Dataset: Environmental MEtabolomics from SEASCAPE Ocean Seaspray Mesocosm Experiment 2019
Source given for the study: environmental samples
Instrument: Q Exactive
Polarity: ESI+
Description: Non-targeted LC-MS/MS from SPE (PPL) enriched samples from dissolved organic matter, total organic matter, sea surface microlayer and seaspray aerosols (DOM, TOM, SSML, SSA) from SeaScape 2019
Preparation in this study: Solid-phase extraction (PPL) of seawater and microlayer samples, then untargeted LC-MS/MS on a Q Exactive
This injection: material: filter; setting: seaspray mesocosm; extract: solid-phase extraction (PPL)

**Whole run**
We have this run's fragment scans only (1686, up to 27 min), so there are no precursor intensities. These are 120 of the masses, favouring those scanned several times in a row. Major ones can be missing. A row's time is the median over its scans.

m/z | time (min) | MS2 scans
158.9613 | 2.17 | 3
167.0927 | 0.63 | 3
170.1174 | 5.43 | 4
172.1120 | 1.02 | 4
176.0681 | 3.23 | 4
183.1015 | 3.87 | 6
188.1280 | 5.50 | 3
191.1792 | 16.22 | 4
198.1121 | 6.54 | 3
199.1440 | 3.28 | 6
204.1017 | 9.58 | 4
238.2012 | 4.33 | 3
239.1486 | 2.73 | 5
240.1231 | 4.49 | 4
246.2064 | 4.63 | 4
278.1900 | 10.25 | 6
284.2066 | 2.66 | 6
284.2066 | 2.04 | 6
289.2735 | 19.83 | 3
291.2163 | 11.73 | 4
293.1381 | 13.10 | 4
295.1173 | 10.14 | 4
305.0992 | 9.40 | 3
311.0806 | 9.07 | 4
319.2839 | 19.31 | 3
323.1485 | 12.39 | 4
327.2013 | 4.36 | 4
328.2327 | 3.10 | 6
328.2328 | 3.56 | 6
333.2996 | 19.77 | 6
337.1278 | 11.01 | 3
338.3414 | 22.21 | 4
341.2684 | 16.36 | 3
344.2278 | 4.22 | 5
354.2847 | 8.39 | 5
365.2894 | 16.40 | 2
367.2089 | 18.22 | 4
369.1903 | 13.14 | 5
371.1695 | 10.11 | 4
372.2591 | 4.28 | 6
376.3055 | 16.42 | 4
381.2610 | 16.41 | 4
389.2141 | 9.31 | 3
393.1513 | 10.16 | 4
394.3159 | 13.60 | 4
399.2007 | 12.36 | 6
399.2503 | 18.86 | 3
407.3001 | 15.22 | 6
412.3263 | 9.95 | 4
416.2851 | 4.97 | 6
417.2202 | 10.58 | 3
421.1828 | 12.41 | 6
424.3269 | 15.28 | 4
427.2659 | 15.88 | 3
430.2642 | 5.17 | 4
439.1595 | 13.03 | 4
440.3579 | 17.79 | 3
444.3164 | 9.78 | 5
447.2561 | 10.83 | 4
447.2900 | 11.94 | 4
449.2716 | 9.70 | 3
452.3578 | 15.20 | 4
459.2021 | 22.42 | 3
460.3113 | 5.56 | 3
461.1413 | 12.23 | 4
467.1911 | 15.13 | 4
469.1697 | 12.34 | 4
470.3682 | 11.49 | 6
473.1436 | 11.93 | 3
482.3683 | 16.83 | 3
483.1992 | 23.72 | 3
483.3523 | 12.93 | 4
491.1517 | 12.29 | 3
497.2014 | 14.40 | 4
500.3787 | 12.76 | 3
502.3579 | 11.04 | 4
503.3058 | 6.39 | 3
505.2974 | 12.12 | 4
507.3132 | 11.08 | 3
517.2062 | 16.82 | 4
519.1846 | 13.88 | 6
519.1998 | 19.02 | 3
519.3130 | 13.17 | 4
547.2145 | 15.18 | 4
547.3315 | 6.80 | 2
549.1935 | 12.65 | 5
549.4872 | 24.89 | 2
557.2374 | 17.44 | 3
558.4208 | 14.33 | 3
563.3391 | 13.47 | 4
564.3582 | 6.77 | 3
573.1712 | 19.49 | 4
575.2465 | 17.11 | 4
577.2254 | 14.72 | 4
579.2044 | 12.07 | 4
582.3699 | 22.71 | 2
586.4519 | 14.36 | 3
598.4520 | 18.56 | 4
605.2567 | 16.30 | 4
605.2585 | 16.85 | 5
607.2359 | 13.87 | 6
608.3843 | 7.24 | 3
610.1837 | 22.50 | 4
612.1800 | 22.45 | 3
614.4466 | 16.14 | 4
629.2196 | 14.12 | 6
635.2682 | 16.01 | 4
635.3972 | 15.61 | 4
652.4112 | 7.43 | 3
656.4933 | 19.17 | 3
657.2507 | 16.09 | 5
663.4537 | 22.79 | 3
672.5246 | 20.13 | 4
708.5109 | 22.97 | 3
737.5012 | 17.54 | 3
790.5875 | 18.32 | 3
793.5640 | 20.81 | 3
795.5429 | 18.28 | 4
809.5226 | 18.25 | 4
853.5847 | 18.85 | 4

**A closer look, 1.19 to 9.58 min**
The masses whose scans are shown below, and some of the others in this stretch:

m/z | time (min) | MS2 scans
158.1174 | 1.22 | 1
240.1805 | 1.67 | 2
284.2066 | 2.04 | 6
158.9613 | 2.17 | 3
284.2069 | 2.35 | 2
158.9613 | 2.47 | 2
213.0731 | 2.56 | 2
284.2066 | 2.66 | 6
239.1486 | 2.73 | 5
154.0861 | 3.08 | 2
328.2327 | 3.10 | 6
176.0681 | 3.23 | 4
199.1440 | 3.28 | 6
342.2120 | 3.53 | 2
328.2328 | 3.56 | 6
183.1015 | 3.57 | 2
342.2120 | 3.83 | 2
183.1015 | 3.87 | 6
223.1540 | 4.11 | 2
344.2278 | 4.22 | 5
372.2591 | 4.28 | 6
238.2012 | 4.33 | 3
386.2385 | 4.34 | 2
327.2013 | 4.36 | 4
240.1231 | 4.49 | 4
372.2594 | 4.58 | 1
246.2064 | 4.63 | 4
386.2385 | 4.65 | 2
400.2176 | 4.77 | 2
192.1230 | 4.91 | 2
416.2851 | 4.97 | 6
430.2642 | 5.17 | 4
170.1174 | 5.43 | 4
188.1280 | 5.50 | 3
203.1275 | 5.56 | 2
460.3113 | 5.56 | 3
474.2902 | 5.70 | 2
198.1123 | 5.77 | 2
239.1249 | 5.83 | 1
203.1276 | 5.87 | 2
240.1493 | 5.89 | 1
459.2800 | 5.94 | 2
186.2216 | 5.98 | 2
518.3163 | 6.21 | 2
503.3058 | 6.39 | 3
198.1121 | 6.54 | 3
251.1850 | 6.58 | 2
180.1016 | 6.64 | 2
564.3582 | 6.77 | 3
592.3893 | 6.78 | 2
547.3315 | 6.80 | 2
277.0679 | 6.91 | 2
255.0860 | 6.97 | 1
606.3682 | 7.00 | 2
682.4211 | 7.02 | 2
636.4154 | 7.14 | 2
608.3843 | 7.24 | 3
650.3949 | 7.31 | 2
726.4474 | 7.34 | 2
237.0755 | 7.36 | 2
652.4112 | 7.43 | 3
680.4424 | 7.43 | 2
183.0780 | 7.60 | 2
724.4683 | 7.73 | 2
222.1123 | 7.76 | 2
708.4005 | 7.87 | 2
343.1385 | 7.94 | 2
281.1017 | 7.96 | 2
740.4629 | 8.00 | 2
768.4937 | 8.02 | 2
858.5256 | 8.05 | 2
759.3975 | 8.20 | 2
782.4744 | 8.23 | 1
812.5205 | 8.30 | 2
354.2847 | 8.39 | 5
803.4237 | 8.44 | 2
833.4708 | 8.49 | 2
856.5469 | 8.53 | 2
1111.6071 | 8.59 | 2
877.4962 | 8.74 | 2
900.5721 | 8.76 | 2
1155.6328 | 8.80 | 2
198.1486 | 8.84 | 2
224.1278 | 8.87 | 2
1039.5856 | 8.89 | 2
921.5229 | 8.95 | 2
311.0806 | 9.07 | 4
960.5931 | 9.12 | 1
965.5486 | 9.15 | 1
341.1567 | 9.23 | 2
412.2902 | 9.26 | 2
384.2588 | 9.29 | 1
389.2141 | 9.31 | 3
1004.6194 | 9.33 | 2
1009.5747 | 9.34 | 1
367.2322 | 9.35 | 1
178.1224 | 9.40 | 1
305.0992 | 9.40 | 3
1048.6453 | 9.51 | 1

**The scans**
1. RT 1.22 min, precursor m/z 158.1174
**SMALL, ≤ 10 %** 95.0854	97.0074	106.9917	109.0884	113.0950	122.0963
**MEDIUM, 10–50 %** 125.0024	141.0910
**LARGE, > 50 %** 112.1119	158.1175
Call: C8H16NO2+; most likely C8H15NO2 as [M+H]+. No structure assigned. Estimated probability 0.94. Likely class: Carboxylic acids and derivatives.
Peak assignments: 158.1175 C8H16NO2+ (precursor); 141.0910 C8H13O2+; 122.0963 C8H12N+; 112.1119 C7H14N+; 95.0854 C7H11+

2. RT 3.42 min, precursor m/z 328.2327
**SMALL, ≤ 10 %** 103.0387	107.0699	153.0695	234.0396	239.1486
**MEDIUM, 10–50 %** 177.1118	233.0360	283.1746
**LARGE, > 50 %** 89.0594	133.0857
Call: Tentatively CCOCCOCCOCCOCCOCCOCCO (C14H30O7, [M+NH4]+). Estimated probability 0.60. Likely class: Organooxygen compounds.
Possible structures for C14H30O7 [M+NH4]+ (probability): 0.60 CCOCCOCCOCCOCCOCCOCCO; 0.40 other
Peak assignments: 283.1746 C12H27O7+; 239.1486 C10H23O6+; 177.1118 C8H17O4+; 133.0857 C6H13O3+; 107.0699 C4H11O3+; 103.0387 C4H7O3+; 89.0594 C4H9O2+

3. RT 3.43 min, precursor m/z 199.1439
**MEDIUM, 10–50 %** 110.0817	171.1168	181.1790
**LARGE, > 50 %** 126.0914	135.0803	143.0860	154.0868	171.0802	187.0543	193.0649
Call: C10H19N2O2+; most likely C10H18N2O2 as [M+H]+. No structure assigned.

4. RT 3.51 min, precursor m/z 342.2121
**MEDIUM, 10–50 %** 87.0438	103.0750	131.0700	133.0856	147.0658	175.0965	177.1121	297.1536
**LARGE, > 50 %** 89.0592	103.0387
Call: [M+NH4]+ of C14H28O8; a weak lead is CCOC(=O)COCCOCCOCCOCCOCCO or something close to it. Estimated probability 0.50.
Possible structures for C14H28O8 [M+NH4]+ (probability): 0.42 CCOC(=O)COCCOCCOCCOCCOCCO; 0.58 other
Peak assignments: 297.1536 C12H25O8+; 177.1121 C8H17O4+; 175.0965 C8H15O4+; 147.0658 C6H11O4+; 133.0856 C6H13O3+; 131.0700 C6H11O3+; 103.0750 C5H11O2+; 103.0387 C4H7O3+; 89.0592 C4H9O2+; 87.0438 C4H7O2+

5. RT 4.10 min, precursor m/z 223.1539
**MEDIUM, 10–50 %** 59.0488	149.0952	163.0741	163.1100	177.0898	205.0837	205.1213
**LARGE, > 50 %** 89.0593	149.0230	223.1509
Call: Best ion formula, uncertain: C10H23O5+. This spectrum alone may not be enough to confirm it.

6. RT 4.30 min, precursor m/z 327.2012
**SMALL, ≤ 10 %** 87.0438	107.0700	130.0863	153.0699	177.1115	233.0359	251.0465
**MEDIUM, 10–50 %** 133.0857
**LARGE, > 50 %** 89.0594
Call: Tentatively heptaethylene glycol, OCCOCCOCCOCCOCCOCCOCCO (C14H30O8, [M+H]+). Estimated probability 0.57.
Possible structures for C14H30O8 [M+H]+ (probability): 0.57 heptaethylene glycol, OCCOCCOCCOCCOCCOCCOCCO; 0.43 other
Peak assignments: 133.0857 C6H13O3+; 107.0700 C4H11O3+; 89.0594 C4H9O2+

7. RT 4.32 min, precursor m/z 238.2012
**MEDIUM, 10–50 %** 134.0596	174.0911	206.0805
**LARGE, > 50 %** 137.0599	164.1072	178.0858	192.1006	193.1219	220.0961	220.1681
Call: No confident formula. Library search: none.

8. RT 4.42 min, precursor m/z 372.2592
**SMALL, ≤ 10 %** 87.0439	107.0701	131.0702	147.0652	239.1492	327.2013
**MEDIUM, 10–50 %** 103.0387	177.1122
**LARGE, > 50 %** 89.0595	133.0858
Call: C16H38NO8+; most likely C16H34O8 as [M+NH4]+. No structure assigned. Estimated probability 0.84. Likely class: Organooxygen compounds.
Peak assignments: 327.2013 C14H31O8+; 177.1122 C8H17O4+; 133.0858 C6H13O3+; 107.0701 C4H11O3+; 103.0387 C4H7O3+; 89.0595 C4H9O2+; 87.0439 C4H7O2+

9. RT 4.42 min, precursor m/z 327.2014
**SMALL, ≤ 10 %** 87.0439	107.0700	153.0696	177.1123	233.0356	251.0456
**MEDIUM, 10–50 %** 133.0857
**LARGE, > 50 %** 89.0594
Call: Tentatively heptaethylene glycol, OCCOCCOCCOCCOCCOCCOCCO (C14H30O8, [M+H]+). Estimated probability 0.57. Likely class: Organooxygen compounds.
Possible structures for C14H30O8 [M+H]+ (probability): 0.57 heptaethylene glycol, OCCOCCOCCOCCOCCOCCOCCO; 0.43 other
Peak assignments: 177.1123 C8H17O4+; 133.0857 C6H13O3+; 107.0700 C4H11O3+; 89.0594 C4H9O2+

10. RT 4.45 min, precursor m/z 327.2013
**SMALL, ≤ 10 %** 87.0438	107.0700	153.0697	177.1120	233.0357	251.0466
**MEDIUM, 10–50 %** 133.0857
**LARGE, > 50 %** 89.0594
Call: Tentatively heptaethylene glycol, OCCOCCOCCOCCOCCOCCOCCO (C14H30O8, [M+H]+). Estimated probability 0.57. Likely class: Organooxygen compounds.
Possible structures for C14H30O8 [M+H]+ (probability): 0.57 heptaethylene glycol, OCCOCCOCCOCCOCCOCCOCCO; 0.43 other
Peak assignments: 177.1120 C8H17O4+; 133.0857 C6H13O3+; 107.0700 C4H11O3+; 89.0594 C4H9O2+

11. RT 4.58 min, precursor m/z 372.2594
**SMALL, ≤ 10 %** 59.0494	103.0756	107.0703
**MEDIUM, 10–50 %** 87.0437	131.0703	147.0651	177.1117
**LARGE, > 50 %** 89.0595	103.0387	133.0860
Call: C16H38NO8+; most likely C16H34O8 as [M+NH4]+. No structure assigned. Estimated probability 0.80.
Possible structures for C16H34O8 [M+NH4]+ (probability): 0.13 CCOCCOCCOCCOCCOCCOCCOCCO; 0.87 other
Peak assignments: 177.1117 C8H17O4+; 147.0651 C6H11O4+; 133.0860 C6H13O3+; 131.0703 C6H11O3+; 107.0703 C4H11O3+; 103.0756 C5H11O2+; 103.0387 C4H7O3+; 89.0595 C4H9O2+; 87.0437 C4H7O2+; 59.0494 C3H7O+

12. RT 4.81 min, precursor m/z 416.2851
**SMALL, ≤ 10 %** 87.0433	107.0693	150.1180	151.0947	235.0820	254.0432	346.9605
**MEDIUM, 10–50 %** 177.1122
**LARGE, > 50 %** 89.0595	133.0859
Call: C18H42NO9+; most likely C18H38O9 as [M+NH4]+. No structure assigned. Estimated probability 0.80. Likely class: Organooxygen compounds.
Possible structures for C18H38O9 [M+NH4]+ (probability): 0.41 3,6,9,12,15,18,21,24-octaoxahexacosan-1-ol, CCOCCOCCOCCOCCOCCOCCOCCOCCO; 0.59 other
Peak assignments: 177.1122 C8H17O4+; 133.0859 C6H13O3+; 107.0693 C4H11O3+; 89.0595 C4H9O2+

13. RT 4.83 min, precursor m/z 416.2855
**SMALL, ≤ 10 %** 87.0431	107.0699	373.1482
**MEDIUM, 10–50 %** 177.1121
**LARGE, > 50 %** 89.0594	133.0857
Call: C18H42NO9+; most likely C18H38O9 as [M+NH4]+. No structure assigned. Estimated probability 0.80. Likely class: Organooxygen compounds.
Possible structures for C18H38O9 [M+NH4]+ (probability): 0.41 3,6,9,12,15,18,21,24-octaoxahexacosan-1-ol, CCOCCOCCOCCOCCOCCOCCOCCOCCO; 0.59 other
Peak assignments: 177.1121 C8H17O4+; 133.0857 C6H13O3+; 107.0699 C4H11O3+; 89.0594 C4H9O2+

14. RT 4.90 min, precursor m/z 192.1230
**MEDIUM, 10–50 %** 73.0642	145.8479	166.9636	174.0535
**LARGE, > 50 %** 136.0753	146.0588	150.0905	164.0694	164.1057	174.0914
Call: Best ion formula, uncertain: C8H18NO4+. This scan alone may not settle the call.

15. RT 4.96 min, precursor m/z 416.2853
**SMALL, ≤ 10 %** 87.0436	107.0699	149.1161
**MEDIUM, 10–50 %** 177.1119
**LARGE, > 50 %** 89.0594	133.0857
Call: C18H42NO9+; most likely C18H38O9 as [M+NH4]+. No structure assigned. Estimated probability 0.82. Likely class: Organooxygen compounds.
Possible structures for C18H38O9 [M+NH4]+ (probability): 0.41 3,6,9,12,15,18,21,24-octaoxahexacosan-1-ol, CCOCCOCCOCCOCCOCCOCCOCCOCCO; 0.59 other
Peak assignments: 177.1119 C8H17O4+; 133.0857 C6H13O3+; 107.0699 C4H11O3+; 89.0594 C4H9O2+; 87.0436 C4H7O2+

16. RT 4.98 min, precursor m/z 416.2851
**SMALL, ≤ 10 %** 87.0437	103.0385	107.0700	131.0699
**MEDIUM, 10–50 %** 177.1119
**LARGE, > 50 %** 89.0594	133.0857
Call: C18H42NO9+; most likely C18H38O9 as [M+NH4]+. No structure assigned. Estimated probability 0.81.
Possible structures for C18H38O9 [M+NH4]+ (probability): 0.41 3,6,9,12,15,18,21,24-octaoxahexacosan-1-ol, CCOCCOCCOCCOCCOCCOCCOCCOCCO; 0.59 other
Peak assignments: 177.1119 C8H17O4+; 133.0857 C6H13O3+; 107.0700 C4H11O3+; 89.0594 C4H9O2+; 87.0437 C4H7O2+

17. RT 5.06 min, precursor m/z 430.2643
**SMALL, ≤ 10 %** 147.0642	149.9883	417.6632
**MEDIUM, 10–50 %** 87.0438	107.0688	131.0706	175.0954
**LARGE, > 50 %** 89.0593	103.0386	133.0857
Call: Tentatively CCOC(=O)COCCOCCOCCOCCOCCOCCOCCO (C18H36O10, [M+NH4]+). Estimated probability 0.69. Likely class: Carboxylic acids and derivatives.
Possible structures for C18H36O10 [M+NH4]+ (probability): 0.69 CCOC(=O)COCCOCCOCCOCCOCCOCCOCCO; 0.05 COC(=O)CCOCCOCCOCCOCCOCCOCCOCCO; 0.26 other
Peak assignments: 175.0954 C8H15O4+; 147.0642 C6H11O4+; 133.0857 C6H13O3+; 131.0706 C6H11O3+; 103.0386 C4H7O3+; 89.0593 C4H9O2+; 87.0438 C4H7O2+

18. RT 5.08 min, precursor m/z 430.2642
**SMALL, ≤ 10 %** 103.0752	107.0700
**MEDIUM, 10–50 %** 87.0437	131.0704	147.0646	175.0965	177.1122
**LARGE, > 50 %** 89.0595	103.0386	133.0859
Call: Tentatively CCOC(=O)COCCOCCOCCOCCOCCOCCOCCO (C18H36O10, [M+NH4]+). Estimated probability 0.69. Likely class: Carboxylic acids and derivatives.
Possible structures for C18H36O10 [M+NH4]+ (probability): 0.69 CCOC(=O)COCCOCCOCCOCCOCCOCCOCCO; 0.05 COC(=O)CCOCCOCCOCCOCCOCCOCCOCCO; 0.26 other
Peak assignments: 177.1122 C8H17O4+; 175.0965 C8H15O4+; 147.0646 C6H11O4+; 133.0859 C6H13O3+; 131.0704 C6H11O3+; 107.0700 C4H11O3+; 103.0752 C5H11O2+; 103.0386 C4H7O3+; 89.0595 C4H9O2+; 87.0437 C4H7O2+

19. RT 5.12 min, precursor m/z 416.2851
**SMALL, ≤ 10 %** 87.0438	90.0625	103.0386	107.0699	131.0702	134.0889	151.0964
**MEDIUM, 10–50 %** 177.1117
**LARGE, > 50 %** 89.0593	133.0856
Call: C18H42NO9+; most likely C18H38O9 as [M+NH4]+. No structure assigned. Estimated probability 0.82. Likely class: Organooxygen compounds.
Possible structures for C18H38O9 [M+NH4]+ (probability): 0.41 3,6,9,12,15,18,21,24-octaoxahexacosan-1-ol, CCOCCOCCOCCOCCOCCOCCOCCOCCO; 0.59 other
Peak assignments: 177.1117 C8H17O4+; 133.0856 C6H13O3+; 107.0699 C4H11O3+; 103.0386 C4H7O3+; 89.0593 C4H9O2+; 87.0438 C4H7O2+

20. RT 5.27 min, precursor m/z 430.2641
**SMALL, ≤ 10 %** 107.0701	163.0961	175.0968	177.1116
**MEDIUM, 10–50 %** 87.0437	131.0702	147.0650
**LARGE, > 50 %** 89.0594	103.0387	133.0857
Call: Tentatively CCOC(=O)COCCOCCOCCOCCOCCOCCOCCO (C18H36O10, [M+NH4]+). Estimated probability 0.70. Likely class: Carboxylic acids and derivatives.
Possible structures for C18H36O10 [M+NH4]+ (probability): 0.70 CCOC(=O)COCCOCCOCCOCCOCCOCCOCCO; 0.05 COC(=O)CCOCCOCCOCCOCCOCCOCCOCCO; 0.25 other
Peak assignments: 177.1116 C8H17O4+; 175.0968 C8H15O4+; 163.0961 C7H15O4+; 147.0650 C6H11O4+; 133.0857 C6H13O3+; 131.0702 C6H11O3+; 107.0701 C4H11O3+; 103.0387 C4H7O3+; 89.0594 C4H9O2+; 87.0437 C4H7O2+

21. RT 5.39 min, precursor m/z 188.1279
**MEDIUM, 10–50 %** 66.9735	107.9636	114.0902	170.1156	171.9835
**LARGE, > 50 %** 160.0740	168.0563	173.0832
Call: Best ion formula, uncertain: C9H18NO3+. This scan alone may not settle the call.

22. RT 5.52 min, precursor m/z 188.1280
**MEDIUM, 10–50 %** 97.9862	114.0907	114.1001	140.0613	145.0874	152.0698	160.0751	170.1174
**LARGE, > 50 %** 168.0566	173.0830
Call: Best ion formula, uncertain: C9H18NO3+.

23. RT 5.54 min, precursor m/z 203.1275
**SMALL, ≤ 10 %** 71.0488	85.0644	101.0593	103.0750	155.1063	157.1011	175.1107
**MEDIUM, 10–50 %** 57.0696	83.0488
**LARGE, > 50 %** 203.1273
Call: Composition C10H19O4+; not identified further. Estimated probability 1.00.
Peak assignments: 203.1273 C10H19O4+ (precursor); 155.1063 C9H15O2+; 103.0750 C5H11O2+; 101.0593 C5H9O2+; 85.0644 C5H9O+; 83.0488 C5H7O+; 71.0488 C4H7O+; 57.0696 C4H9+

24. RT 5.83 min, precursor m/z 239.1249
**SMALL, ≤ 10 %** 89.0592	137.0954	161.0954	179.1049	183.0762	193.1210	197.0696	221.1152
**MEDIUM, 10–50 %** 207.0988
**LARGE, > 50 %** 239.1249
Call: C11H20NaO4+; most likely C11H20O4 as [M+Na]+. No structure assigned. Estimated probability 0.97.
Peak assignments: 239.1249 C11H20NaO4+ (precursor); 221.1152 C11H18NaO3+; 207.0988 C10H16NaO3+; 179.1049 C9H16NaO2+; 161.0954 C11H13O+; 137.0954 C9H13O+; 89.0592 C4H9O2+

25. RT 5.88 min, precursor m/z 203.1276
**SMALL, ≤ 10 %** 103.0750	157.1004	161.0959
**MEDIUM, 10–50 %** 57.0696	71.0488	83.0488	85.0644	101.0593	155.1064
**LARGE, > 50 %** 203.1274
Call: Composition C10H19O4+; not identified further. Estimated probability 1.00.
Peak assignments: 203.1274 C10H19O4+ (precursor); 155.1064 C9H15O2+; 103.0750 C5H11O2+; 101.0593 C5H9O2+; 85.0644 C5H9O+; 83.0488 C5H7O+; 71.0488 C4H7O+; 57.0696 C4H9+

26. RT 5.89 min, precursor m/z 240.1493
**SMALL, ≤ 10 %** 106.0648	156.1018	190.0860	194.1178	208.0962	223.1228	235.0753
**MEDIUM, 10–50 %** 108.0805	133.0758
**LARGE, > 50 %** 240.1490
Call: Best structure, with high confidence: Ditolylguanidine, Cc1ccccc1N=C(N)Nc1ccccc1C (C15H17N3, [M+H]+). Estimated probability 0.94.
Possible structures for C15H17N3 [M+H]+ (probability): 0.94 Ditolylguanidine, Cc1ccccc1N=C(N)Nc1ccccc1C; 0.06 other
Peak assignments: 240.1490 C15H18N3+ (precursor); 223.1228 C15H15N2+; 133.0758 C8H9N2+ from *C(N)=Nc1ccccc1C; 108.0805 C7H10N+ from *Nc1ccccc1C; 106.0648 C7H8N+ from *Nc1ccccc1C

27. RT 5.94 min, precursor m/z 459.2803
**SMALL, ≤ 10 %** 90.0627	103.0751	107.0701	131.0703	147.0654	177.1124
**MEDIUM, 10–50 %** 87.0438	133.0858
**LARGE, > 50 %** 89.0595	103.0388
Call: Likely decaethylene glycol, OCCOCCOCCOCCOCCOCCOCCOCCOCCOCCO (C20H42O11, [M+H]+). Estimated probability 0.79. Likely class: Organooxygen compounds.
Possible structures for C20H42O11 [M+H]+ (probability): 0.79 decaethylene glycol, OCCOCCOCCOCCOCCOCCOCCOCCOCCOCCO; 0.21 other
Peak assignments: 177.1124 C8H17O4+ from *CCOCCOCCOCCO; 147.0654 C6H11O4+; 133.0858 C6H13O3+ from *CCOCCOCCO; 131.0703 C6H11O3+; 107.0701 C4H11O3+ from *OCCOCCO; 103.0751 C5H11O2+; 103.0388 C4H7O3+; 89.0595 C4H9O2+ from *CCOCCO; 87.0438 C4H7O2+

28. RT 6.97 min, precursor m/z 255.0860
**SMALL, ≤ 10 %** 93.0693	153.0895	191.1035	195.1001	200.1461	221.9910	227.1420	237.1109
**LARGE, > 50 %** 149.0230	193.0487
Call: C12H15O6+; most likely C12H14O6 as [M+H]+. No structure assigned. Estimated probability 0.97. Likely class: Benzene and substituted derivatives.
Possible structures for C12H14O6 [M+H]+ (probability): 0.15 Bis(2-Hydroxyethyl) terephthalate, O=C(OCCO)c1ccc(C(=O)OCCO)cc1; 0.13 bis(2-hydroxyethyl) benzene-1,2-dicarboxylate, O=C(OCCO)c1ccccc1C(=O)OCCO; 0.72 other
Peak assignments: 193.0487 C10H9O4+; 149.0230 C8H5O3+

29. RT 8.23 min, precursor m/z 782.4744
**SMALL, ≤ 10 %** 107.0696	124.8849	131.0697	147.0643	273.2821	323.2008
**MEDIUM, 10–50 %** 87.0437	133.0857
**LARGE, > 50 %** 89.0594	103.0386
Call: C34H72NO18+; most likely C34H68O18 as [M+NH4]+. No structure assigned. Estimated probability 0.93.
Peak assignments: 147.0643 C6H11O4+; 133.0857 C6H13O3+; 131.0697 C6H11O3+; 107.0696 C4H11O3+; 103.0386 C4H7O3+; 89.0594 C4H9O2+; 87.0437 C4H7O2+

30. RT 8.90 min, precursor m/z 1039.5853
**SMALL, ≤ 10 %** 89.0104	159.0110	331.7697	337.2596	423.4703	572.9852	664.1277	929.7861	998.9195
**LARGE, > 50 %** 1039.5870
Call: Best ion formula, uncertain: C45H92NaO24+. Another ion of the same compound would help confirm this.

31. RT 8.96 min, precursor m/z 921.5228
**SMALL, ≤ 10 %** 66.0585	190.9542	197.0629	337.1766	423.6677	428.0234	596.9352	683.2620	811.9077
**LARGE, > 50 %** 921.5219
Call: Best ion formula, uncertain: C40H82NaO21+. Another ion of the same compound would help confirm this.

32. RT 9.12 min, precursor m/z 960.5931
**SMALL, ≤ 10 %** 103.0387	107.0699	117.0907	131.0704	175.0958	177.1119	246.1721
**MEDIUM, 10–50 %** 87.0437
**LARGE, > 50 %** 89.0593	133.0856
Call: Likely OCCOCCOCCOCCOCCOCCOCCOCCOCCOCCOCCOCCOCCOCCOCCOCCOCCOCCOCCOCCOCCO (C42H86O22, [M+NH4]+). Estimated probability 0.76. Likely class: Organooxygen compounds.
Possible structures for C42H86O22 [M+NH4]+ (probability): 0.76 OCCOCCOCCOCCOCCOCCOCCOCCOCCOCCOCCOCCOCCOCCOCCOCCOCCOCCOCCOCCOCCO; 0.24 other
Peak assignments: 177.1119 C8H17O4+ from *CCOCCOCCOCCO; 133.0856 C6H13O3+ from *CCOCCOCCO; 107.0699 C4H11O3+ from *OCCOCCO; 103.0387 C4H7O3+; 89.0593 C4H9O2+ from *CCOCCO; 87.0437 C4H7O2+

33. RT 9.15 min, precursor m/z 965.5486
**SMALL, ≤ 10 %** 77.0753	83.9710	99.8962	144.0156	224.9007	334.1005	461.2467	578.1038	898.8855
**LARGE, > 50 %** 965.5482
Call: Appears at about the same time as scan 32, and the two masses fit one molecule, C42H86O22, as [M+NH4]+ there and [M+Na]+ here. That would make the ion C42H86NaO22+.

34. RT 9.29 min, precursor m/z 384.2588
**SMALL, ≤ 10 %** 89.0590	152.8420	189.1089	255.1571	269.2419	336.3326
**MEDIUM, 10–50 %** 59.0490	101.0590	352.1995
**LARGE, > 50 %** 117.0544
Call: C17H38NO8+; most likely C17H34O8 as [M+NH4]+. No structure assigned. Estimated probability 0.82.
Possible structures for C17H34O8 [M+NH4]+ (probability): 0.14 CCCCOCCOCCOCCOCCOCCOCC(=O)OC; 0.86 other
Peak assignments: 117.0544 C5H9O3+; 101.0590 C5H9O2+; 89.0590 C4H9O2+; 59.0490 C3H7O+

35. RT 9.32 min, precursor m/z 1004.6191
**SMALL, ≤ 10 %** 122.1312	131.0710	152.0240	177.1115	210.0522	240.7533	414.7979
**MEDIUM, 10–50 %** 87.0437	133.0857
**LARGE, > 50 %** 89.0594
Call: Likely OCCOCCOCCOCCOCCOCCOCCOCCOCCOCCOCCOCCOCCOCCOCCOCCOCCOCCOCCOCCOCCOCCO (C44H90O23, [M+NH4]+). Estimated probability 0.73. Likely class: Organooxygen compounds.
Possible structures for C44H90O23 [M+NH4]+ (probability): 0.73 OCCOCCOCCOCCOCCOCCOCCOCCOCCOCCOCCOCCOCCOCCOCCOCCOCCOCCOCCOCCOCCOCCO; 0.27 other
Peak assignments: 177.1115 C8H17O4+ from *CCOCCOCCOCCO; 133.0857 C6H13O3+ from *CCOCCOCCO; 89.0594 C4H9O2+ from *CCOCCO; 87.0437 C4H7O2+

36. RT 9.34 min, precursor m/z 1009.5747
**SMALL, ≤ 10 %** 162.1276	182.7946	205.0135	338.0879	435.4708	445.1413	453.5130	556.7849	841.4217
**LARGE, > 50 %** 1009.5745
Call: Appears at about the same time as scan 35, and the two masses fit one molecule, C44H90O23, as [M+NH4]+ there and [M+Na]+ here. That would make the ion C44H90NaO23+.

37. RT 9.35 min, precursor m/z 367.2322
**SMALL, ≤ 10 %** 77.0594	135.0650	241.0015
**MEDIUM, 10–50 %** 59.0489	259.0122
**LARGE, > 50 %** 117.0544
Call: Comes out with scan 34, and together they fit one molecule, C17H34O8, as [M+NH4]+ there and [M+H]+ here. So this ion is probably C17H35O8+.
Peak assignments: 117.0544 C5H9O3+; 77.0594 C3H9O2+; 59.0489 C3H7O+

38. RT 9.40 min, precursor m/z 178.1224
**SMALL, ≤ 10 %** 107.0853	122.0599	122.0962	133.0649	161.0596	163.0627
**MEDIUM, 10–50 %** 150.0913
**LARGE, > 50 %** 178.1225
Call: C11H16NO+; most likely C11H15NO as [M+H]+. No structure assigned. Estimated probability 0.84.
Peak assignments: 178.1225 C11H16NO+ (precursor); 150.0913 C9H12NO+; 122.0962 C8H12N+; 122.0599 C7H8NO+; 107.0853 C8H11+

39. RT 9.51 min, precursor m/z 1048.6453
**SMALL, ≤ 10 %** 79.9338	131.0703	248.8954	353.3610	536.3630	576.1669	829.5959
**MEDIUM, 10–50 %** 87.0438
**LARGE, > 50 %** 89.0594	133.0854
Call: Small ions: 133.0854 C6H13O3+, 131.0703 C6H11O3+, 89.0594 C4H9O2+, 87.0438 C4H7O2+. No confident formula. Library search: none.

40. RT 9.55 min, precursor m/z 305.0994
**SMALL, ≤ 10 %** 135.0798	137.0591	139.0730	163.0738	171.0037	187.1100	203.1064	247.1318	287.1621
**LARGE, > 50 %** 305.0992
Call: Best ion formula, uncertain: C14H18NaO6+. This scan alone may not settle the call.

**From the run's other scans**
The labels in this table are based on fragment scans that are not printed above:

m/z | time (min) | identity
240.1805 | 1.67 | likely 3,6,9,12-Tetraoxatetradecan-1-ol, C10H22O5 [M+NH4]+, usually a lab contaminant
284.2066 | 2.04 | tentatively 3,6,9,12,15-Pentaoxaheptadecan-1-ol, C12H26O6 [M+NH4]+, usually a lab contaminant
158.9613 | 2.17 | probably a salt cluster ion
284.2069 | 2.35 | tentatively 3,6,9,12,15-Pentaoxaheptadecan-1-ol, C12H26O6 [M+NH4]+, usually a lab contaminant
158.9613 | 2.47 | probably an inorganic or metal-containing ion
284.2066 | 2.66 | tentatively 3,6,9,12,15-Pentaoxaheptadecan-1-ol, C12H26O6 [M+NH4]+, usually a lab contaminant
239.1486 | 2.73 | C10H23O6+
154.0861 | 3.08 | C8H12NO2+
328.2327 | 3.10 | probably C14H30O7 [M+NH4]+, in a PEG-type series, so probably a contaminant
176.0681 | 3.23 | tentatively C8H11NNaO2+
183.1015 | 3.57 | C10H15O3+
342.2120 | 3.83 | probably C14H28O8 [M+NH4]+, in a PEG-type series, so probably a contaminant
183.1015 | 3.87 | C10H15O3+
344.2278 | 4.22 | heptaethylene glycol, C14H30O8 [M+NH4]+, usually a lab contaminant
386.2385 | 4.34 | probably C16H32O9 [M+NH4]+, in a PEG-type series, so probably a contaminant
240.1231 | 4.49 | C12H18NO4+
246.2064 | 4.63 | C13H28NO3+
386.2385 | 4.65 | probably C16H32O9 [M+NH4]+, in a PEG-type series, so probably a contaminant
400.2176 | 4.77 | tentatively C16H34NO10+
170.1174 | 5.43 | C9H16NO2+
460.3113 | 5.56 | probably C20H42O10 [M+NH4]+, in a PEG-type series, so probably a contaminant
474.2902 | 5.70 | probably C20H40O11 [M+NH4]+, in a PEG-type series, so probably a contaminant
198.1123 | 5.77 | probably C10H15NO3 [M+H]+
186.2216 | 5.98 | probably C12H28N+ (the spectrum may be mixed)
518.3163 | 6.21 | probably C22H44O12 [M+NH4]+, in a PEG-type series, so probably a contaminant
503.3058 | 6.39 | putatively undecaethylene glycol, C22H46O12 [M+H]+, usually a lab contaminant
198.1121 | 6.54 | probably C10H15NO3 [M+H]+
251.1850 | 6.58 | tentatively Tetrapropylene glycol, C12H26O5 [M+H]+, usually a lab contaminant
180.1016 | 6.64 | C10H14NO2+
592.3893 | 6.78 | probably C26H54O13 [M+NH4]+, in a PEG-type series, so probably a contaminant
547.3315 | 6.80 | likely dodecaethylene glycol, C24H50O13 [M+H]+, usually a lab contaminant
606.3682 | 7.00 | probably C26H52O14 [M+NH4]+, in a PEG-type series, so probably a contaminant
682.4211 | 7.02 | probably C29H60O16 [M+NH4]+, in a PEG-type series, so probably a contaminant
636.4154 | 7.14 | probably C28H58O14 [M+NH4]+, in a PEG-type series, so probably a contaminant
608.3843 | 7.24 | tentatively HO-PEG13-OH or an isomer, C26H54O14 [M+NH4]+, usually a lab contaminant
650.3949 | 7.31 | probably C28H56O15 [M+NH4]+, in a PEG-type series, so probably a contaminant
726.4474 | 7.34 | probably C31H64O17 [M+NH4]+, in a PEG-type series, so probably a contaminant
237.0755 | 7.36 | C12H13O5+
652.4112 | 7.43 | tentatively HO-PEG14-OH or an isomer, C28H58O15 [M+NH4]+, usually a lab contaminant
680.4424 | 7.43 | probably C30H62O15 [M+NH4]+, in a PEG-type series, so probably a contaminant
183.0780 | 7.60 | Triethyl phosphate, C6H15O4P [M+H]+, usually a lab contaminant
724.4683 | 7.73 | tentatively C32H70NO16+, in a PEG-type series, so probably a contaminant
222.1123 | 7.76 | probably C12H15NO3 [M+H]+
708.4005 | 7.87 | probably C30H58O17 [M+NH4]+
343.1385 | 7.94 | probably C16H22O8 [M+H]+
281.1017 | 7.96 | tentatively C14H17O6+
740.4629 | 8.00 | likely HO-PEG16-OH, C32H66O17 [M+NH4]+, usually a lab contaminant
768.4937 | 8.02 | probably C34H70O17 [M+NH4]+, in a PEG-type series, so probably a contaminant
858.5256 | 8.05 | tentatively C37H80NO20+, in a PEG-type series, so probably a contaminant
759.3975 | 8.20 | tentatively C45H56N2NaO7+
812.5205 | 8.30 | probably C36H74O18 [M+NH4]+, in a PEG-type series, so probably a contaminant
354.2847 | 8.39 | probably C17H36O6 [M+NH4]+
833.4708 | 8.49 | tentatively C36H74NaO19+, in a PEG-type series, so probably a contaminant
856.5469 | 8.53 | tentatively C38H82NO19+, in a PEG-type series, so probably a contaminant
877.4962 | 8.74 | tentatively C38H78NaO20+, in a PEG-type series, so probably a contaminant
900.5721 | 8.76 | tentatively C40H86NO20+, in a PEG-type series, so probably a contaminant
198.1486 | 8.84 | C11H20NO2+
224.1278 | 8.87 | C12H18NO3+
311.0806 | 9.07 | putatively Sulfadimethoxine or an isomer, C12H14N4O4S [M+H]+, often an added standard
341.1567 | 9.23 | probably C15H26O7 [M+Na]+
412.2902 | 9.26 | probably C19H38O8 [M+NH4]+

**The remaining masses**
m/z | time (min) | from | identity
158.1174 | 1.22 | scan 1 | probably C8H15NO2 [M+H]+
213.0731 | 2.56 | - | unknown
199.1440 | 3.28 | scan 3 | probably C10H18N2O2 [M+H]+
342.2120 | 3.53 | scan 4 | tentatively CCOC(=O)COCCOCCOCCOCCOCCO or an isomer, C14H28O8 [M+NH4]+, usually a lab contaminant
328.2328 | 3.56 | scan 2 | tentatively CCOCCOCCOCCOCCOCCOCCO, C14H30O7 [M+NH4]+, usually a lab contaminant
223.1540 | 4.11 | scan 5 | tentatively C10H23O5+
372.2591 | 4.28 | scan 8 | probably C16H34O8 [M+NH4]+, in a PEG-type series, so probably a contaminant
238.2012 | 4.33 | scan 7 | unknown
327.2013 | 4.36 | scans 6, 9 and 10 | tentatively heptaethylene glycol, C14H30O8 [M+H]+, usually a lab contaminant
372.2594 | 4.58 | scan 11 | probably C16H34O8 [M+NH4]+, in a PEG-type series, so probably a contaminant
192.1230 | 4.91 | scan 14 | tentatively C8H18NO4+
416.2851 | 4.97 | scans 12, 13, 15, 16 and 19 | probably C18H38O9 [M+NH4]+, in a PEG-type series, so probably a contaminant
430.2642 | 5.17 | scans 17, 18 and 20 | tentatively CCOC(=O)COCCOCCOCCOCCOCCOCCOCCO, C18H36O10 [M+NH4]+, usually a lab contaminant
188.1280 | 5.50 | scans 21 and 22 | tentatively C9H18NO3+
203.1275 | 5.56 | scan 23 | C10H19O4+
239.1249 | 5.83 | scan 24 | probably C11H20O4 [M+Na]+
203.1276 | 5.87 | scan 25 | C10H19O4+
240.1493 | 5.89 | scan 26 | Ditolylguanidine, C15H17N3 [M+H]+, usually a lab contaminant
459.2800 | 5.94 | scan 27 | likely decaethylene glycol, C20H42O11 [M+H]+, usually a lab contaminant
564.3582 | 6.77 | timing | probably [M+NH4]+ of the molecule that gives 547.3315 (likely dodecaethylene glycol), usually a lab contaminant
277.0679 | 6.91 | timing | probably [M+Na]+ of the molecule that gives 255.0860 (C12H14O6)
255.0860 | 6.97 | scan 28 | probably C12H14O6 [M+H]+
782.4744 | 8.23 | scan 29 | probably C34H68O18 [M+NH4]+, in a PEG-type series, so probably a contaminant
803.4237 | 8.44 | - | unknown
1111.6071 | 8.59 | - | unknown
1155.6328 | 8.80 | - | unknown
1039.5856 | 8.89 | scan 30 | tentatively C45H92NaO24+
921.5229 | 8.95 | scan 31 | tentatively C40H82NaO21+, in a PEG-type series, so probably a contaminant
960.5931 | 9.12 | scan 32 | likely OCCOCCOCCOCCOCCOCCOCCOCCOCCOCCOCCOCCOCCOCCOCCOCCOCCOCCOCCOCCOCCO, C42H86O22 [M+NH4]+, usually a lab contaminant
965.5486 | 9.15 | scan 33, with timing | probably [M+Na]+ of the molecule that gives 960.5931 (C42H86O22), usually a lab contaminant
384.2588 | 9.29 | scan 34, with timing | probably [M+NH4]+ of the molecule that gives 367.2322 (C17H34O8)
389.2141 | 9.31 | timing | probably [M+Na]+ of the molecule that gives 367.2322 (C17H34O8)
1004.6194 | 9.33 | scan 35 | likely OCCOCCOCCOCCOCCOCCOCCOCCOCCOCCOCCOCCOCCOCCOCCOCCOCCOCCOCCOCCOCCOCCO, C44H90O23 [M+NH4]+, usually a lab contaminant
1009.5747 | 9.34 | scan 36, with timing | probably [M+Na]+ of the molecule that gives 1004.6194 (C44H90O23), usually a lab contaminant
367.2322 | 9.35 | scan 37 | probably C17H34O8 [M+H]+
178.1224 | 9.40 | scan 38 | probably C11H15NO [M+H]+
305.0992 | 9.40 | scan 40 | tentatively C14H18NaO6+
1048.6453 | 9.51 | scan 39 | unknown

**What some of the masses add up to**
- At 6.80 min, 2 masses probably come from one molecule, likely dodecaethylene glycol (C24H50O13), usually a lab contaminant: 547.3315 [M+H]+ and 564.3582 [M+NH4]+.
- At 6.97 min, 2 masses probably come from one molecule, C12H14O6: 255.0860 [M+H]+ and 277.0679 [M+Na]+.
- At 9.12 min, 2 masses probably come from one molecule, likely OCCOCCOCCOCCOCCOCCOCCOCCOCCOCCOCCOCCOCCOCCOCCOCCOCCOCCOCCOCCOCCO (C42H86O22), usually a lab contaminant: 960.5931 [M+NH4]+ and 965.5486 [M+Na]+.
- At 9.33 min, 2 masses probably come from one molecule, likely OCCOCCOCCOCCOCCOCCOCCOCCOCCOCCOCCOCCOCCOCCOCCOCCOCCOCCOCCOCCOCCOCCO (C44H90O23), usually a lab contaminant: 1004.6194 [M+NH4]+ and 1009.5747 [M+Na]+.
- At 9.35 min, 3 masses probably come from one molecule, C17H34O8: 367.2322 [M+H]+, 389.2141 [M+Na]+ and 384.2588 [M+NH4]+.